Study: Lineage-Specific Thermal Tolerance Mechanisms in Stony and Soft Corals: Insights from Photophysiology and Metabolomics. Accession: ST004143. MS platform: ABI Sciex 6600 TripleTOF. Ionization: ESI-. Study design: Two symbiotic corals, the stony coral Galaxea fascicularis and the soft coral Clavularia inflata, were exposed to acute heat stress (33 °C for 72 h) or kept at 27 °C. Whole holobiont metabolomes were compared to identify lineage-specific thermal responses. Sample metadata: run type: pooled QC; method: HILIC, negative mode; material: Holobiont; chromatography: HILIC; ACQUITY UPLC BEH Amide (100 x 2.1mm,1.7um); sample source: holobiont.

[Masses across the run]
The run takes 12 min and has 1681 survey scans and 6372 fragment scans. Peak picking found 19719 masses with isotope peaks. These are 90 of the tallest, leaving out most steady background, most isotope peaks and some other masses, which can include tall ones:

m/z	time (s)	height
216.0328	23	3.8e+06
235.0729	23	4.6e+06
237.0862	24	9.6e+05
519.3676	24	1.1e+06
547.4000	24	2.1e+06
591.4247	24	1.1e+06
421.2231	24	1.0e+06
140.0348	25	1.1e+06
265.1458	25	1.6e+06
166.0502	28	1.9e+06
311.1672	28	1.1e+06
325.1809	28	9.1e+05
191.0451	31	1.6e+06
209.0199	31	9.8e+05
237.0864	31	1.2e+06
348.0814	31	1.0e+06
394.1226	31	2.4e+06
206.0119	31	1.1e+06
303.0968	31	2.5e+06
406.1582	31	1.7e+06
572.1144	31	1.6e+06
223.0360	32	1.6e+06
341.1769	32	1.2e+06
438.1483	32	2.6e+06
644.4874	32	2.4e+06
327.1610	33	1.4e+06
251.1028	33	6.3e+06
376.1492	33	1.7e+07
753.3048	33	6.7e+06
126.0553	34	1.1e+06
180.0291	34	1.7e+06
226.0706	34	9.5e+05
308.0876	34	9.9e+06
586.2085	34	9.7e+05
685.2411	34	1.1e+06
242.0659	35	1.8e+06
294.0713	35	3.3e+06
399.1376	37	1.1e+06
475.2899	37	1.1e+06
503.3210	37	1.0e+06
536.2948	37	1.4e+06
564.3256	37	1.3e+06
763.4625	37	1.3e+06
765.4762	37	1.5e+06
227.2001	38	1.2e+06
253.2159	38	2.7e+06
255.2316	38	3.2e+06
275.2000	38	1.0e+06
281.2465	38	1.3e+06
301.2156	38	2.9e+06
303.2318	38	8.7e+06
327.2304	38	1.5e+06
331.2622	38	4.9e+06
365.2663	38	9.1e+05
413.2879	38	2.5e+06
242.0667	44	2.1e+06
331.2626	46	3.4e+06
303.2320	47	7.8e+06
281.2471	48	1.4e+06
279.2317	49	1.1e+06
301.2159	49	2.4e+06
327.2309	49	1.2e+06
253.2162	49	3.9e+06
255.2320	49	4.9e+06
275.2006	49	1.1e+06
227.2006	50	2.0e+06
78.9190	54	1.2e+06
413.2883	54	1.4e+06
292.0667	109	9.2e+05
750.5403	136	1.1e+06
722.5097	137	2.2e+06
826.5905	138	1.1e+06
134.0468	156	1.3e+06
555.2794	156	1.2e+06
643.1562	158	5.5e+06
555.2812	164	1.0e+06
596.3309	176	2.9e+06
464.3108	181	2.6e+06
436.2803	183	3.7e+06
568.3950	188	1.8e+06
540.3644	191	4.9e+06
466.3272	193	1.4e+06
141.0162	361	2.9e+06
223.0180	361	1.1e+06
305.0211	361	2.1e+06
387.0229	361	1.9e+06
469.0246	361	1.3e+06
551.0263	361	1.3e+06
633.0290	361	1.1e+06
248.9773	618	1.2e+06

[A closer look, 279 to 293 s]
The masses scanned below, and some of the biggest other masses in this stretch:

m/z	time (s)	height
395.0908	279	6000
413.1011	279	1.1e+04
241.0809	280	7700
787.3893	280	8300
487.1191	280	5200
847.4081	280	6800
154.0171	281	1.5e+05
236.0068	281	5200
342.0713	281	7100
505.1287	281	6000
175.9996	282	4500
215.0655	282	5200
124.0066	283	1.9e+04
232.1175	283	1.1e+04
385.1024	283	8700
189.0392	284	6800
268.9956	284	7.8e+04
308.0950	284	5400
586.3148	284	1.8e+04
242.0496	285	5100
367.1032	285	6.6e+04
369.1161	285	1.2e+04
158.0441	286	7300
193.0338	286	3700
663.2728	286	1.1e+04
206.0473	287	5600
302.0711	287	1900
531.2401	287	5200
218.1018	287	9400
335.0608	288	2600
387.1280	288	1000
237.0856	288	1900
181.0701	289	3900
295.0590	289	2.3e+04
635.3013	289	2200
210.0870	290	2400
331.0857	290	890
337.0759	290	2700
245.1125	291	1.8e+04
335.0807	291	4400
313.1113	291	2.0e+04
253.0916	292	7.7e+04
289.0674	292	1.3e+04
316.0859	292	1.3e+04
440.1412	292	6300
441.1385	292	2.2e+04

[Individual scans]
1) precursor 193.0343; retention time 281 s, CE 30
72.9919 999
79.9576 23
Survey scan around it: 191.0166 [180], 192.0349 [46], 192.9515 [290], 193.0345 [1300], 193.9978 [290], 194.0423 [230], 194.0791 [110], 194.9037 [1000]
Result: Composition C6H9O7-; not identified further. A better scan would help confirm this.
Assigned peaks: 72.9919 = C2HO3-

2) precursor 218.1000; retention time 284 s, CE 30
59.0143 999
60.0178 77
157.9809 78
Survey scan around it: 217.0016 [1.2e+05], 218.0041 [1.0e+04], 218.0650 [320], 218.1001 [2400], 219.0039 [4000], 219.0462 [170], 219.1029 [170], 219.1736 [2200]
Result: Composition C9H16NO5-; not identified further.
Assigned peaks: 59.0143 = C2H3O2-

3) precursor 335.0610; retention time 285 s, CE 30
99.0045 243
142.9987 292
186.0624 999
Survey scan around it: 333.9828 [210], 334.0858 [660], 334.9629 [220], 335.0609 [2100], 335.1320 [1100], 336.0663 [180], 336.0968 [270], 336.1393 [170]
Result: Best ion formula, uncertain: C12H15O11-. A better scan would help confirm this. Much of the strong signal is not assigned to this ion.

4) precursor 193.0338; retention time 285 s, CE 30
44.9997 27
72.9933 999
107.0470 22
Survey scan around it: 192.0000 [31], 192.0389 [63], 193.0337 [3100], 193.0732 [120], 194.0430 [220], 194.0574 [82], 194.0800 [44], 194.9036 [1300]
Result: Composition C6H9O7-; not identified further.
Assigned peaks: 72.9933 = C2HO3-

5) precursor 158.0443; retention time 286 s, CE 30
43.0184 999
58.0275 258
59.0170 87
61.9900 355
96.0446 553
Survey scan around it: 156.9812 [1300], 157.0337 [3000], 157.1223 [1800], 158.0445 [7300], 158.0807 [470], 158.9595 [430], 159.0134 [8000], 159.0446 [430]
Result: Best ion formula, uncertain: C6H8NO4-.
Assigned peaks: 43.0184 = C2H3O-; 96.0446 = C5H6NO- (CH2O3 lost)

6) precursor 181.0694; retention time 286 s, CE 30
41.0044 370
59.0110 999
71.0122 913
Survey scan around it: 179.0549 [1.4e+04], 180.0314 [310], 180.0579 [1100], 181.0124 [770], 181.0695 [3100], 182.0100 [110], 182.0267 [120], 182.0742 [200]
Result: Tentatively Mannitol, OCC(O)C(O)C(O)C(O)CO or a related isomer (C6H14O6, [M-H]-).
Assigned peaks: 41.0044 = C2HO-; 71.0122 = C3H3O2-

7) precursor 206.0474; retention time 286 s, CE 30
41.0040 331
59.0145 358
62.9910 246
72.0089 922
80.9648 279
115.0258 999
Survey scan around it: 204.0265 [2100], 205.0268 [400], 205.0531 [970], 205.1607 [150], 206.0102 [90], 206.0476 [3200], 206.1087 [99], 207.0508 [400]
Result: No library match. Ranked ion formulas (unconfirmed): C7H12NO4S- 0.77; C10H8NO4- 0.21. If right, neutral C7H13NO4S, [M-H]-. Under C7H12NO4S-: assigned ions: 80.9648 HO3S-, 72.0089 C2H2NO2-, 62.9910 CH3OS-, 59.0145 C2H3O2-, 41.0040 C2HO-.

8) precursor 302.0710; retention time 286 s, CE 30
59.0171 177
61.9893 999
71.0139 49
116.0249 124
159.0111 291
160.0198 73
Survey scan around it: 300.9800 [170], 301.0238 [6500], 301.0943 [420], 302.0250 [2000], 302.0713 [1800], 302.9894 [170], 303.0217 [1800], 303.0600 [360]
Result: Best ion formula, uncertain: C8H16NO11-. Another ion of the same compound would help confirm this. The spectrum may be mixed.
Assigned peaks: 71.0139 = C3H3O2-

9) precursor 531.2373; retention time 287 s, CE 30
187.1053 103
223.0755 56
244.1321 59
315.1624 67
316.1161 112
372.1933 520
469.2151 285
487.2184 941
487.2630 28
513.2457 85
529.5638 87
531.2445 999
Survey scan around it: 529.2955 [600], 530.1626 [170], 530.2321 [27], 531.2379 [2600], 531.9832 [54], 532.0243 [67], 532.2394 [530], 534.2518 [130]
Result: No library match. Formula: undetermined.

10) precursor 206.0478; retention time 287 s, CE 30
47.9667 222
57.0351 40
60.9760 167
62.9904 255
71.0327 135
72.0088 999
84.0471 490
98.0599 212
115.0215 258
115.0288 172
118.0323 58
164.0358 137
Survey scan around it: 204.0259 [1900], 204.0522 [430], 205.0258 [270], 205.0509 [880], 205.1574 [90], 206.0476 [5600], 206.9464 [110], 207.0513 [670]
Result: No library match. Ranked ion formulas (unconfirmed): C7H12NO4S- 0.84. If right, neutral C7H13NO4S, [M-H]-. Under C7H12NO4S-: assigned product ions: 118.0323 C4H8NOS-, 115.0215 C5H7OS-, 98.0599 C5H8NO-, 84.0471 C4H6NO-, 72.0088 C2H2NO2-, 62.9904 CH3OS-, 60.9760 CHOS-, 57.0351 C3H5O-.

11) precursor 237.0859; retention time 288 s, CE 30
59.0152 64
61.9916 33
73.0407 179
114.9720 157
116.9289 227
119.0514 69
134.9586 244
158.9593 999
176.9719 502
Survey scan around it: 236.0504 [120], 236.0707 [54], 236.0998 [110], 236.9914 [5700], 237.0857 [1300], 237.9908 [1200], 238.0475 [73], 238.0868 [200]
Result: Best ion formula, uncertain: C11H13N2O4-. Much of the strong signal is not assigned to this ion. The spectrum may be mixed.

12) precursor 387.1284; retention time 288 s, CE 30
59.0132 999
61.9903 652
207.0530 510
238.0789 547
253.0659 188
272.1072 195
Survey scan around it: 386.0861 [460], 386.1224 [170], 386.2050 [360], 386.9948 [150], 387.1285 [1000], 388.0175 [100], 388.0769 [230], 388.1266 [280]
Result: Best ion formula, uncertain: C17H23O10-. Another ion of the same compound would help confirm this.
Assigned peaks: 59.0132 = C2H3O2-; 207.0530 = C7H11O7-

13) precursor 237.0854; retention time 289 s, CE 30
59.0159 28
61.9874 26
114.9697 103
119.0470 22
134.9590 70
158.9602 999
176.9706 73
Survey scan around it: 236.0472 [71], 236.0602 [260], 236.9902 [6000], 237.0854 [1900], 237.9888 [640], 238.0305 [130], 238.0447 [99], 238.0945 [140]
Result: Best ion formula, uncertain: C11H13N2O4-. Much of the strong signal is not assigned to this ion. The spectrum may be mixed.

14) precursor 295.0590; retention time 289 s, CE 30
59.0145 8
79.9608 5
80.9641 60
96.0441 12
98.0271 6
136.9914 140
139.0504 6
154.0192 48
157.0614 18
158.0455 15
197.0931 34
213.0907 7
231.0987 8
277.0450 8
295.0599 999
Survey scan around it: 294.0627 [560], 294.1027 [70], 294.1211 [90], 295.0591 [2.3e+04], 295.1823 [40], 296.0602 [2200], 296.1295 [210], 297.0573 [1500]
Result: Best ion formula, uncertain: C9H15N2O7S-.
Assigned peaks: 59.0145 = C2H3O2-; 80.9641 = HO3S-; 96.0441 = C5H6NO-; 136.9914 = C3H5O4S-; 139.0504 = C6H7N2O2-; 154.0192 = C3H8NO4S-; 157.0614 = C6H9N2O3-; 158.0455 = C6H8NO4-; 197.0931 = C9H13N2O3- (H2O4S lost); 231.0987 = C9H15N2O5- (O2S lost); 295.0599 = C9H15N2O7S- (precursor)

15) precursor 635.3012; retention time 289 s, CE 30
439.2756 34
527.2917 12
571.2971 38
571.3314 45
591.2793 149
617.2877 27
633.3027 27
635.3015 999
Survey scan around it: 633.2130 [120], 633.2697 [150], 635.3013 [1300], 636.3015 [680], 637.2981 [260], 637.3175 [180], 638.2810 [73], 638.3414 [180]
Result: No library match. Ranked ion formulas (unconfirmed): C32H47N2O9S- 0.12. Mass differences fit H2O to 617.2877.

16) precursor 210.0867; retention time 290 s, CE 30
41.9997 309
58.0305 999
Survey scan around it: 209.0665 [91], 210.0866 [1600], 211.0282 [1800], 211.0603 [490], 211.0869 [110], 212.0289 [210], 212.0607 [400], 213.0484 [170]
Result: Ion C9H12N3O3-, likely [M-H]- of C9H13N3O3; structure open. A better scan would help confirm this.
Candidates for C9H13N3O3 [M-H]-, with the chance of each: N-Acetyl-3-methylhistidine, CC(=O)NC(Cc1cncn1C)C(=O)O, p=0.42; other, p=0.58
Assigned peaks: 41.9997 = CNO-; 58.0305 = C2H4NO-

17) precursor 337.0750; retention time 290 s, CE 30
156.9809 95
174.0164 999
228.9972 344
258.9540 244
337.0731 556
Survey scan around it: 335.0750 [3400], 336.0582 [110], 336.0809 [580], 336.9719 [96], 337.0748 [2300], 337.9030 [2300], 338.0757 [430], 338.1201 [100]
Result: Tentatively ascorbyl glucoside, O=C1OC(C(O)CO)C(O)=C1OC1OC(CO)C(O)C(O)C1O or a related isomer (C12H18O11, [M-H]-).

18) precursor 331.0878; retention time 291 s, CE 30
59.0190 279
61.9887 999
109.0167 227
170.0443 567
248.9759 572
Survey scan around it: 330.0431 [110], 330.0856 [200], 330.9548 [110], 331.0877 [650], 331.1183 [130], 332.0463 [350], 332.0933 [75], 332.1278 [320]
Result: Best ion formula, uncertain: C10H19O12-. Another ion of the same compound would help confirm this. Much of the strong signal is not assigned to this ion.

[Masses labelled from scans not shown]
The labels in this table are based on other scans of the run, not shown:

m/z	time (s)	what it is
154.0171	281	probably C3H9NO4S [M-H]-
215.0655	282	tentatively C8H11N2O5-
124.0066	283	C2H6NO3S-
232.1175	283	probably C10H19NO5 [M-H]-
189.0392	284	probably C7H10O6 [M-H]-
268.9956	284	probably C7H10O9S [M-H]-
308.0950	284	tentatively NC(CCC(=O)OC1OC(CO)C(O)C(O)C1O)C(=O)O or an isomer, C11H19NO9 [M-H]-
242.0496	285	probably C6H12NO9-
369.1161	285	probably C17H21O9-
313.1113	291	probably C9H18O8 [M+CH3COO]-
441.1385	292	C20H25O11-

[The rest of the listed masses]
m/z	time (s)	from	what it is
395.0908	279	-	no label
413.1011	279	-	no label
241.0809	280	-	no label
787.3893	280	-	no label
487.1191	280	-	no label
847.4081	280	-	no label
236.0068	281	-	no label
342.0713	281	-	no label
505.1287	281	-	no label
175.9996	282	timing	probably [M+Na-2H]- of the molecule that gives 154.0171 (C3H9NO4S)
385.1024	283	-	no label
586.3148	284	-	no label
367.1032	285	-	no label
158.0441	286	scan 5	tentatively C6H8NO4-
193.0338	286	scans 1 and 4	probably C6H9O7-
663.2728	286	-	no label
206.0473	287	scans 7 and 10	no label
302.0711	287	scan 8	tentatively C8H16NO11- (the spectrum may be mixed)
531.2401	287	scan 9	no label
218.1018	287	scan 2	C9H16NO5-
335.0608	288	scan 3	tentatively C12H15O11- (the spectrum may be mixed)
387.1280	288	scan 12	tentatively C17H23O10-
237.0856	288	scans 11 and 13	tentatively C11H13N2O4- (the spectrum may be mixed)
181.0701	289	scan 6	tentatively Mannitol or an isomer, C6H14O6 [M-H]-
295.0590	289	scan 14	tentatively C9H15N2O7S-
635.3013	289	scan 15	no label
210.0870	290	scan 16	probably C9H13N3O3 [M-H]-
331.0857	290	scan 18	tentatively C10H19O12- (the spectrum may be mixed)
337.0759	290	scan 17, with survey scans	probably an isotope peak of 335.0807, and not the ion that its scan alone suggests
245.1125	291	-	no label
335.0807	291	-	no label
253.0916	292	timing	probably [M-H]- of the molecule that gives 313.1113 (C9H18O8)
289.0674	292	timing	probably [M+Cl]- of the molecule that gives 313.1113 (C9H18O8)
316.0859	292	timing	probably [M+NO3]- of the molecule that gives 313.1113 (C9H18O8)
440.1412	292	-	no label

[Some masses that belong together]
- At 281 s, 2 masses probably come from one molecule, C3H9NO4S: 154.0171 [M-H]- and 175.9996 [M+Na-2H]-.
- At 291 s, 4 masses probably come from one molecule, C9H18O8: 313.1113 [M+CH3COO]-, 253.0916 [M-H]-, 289.0674 [M+Cl]- and 316.0859 [M+NO3]-.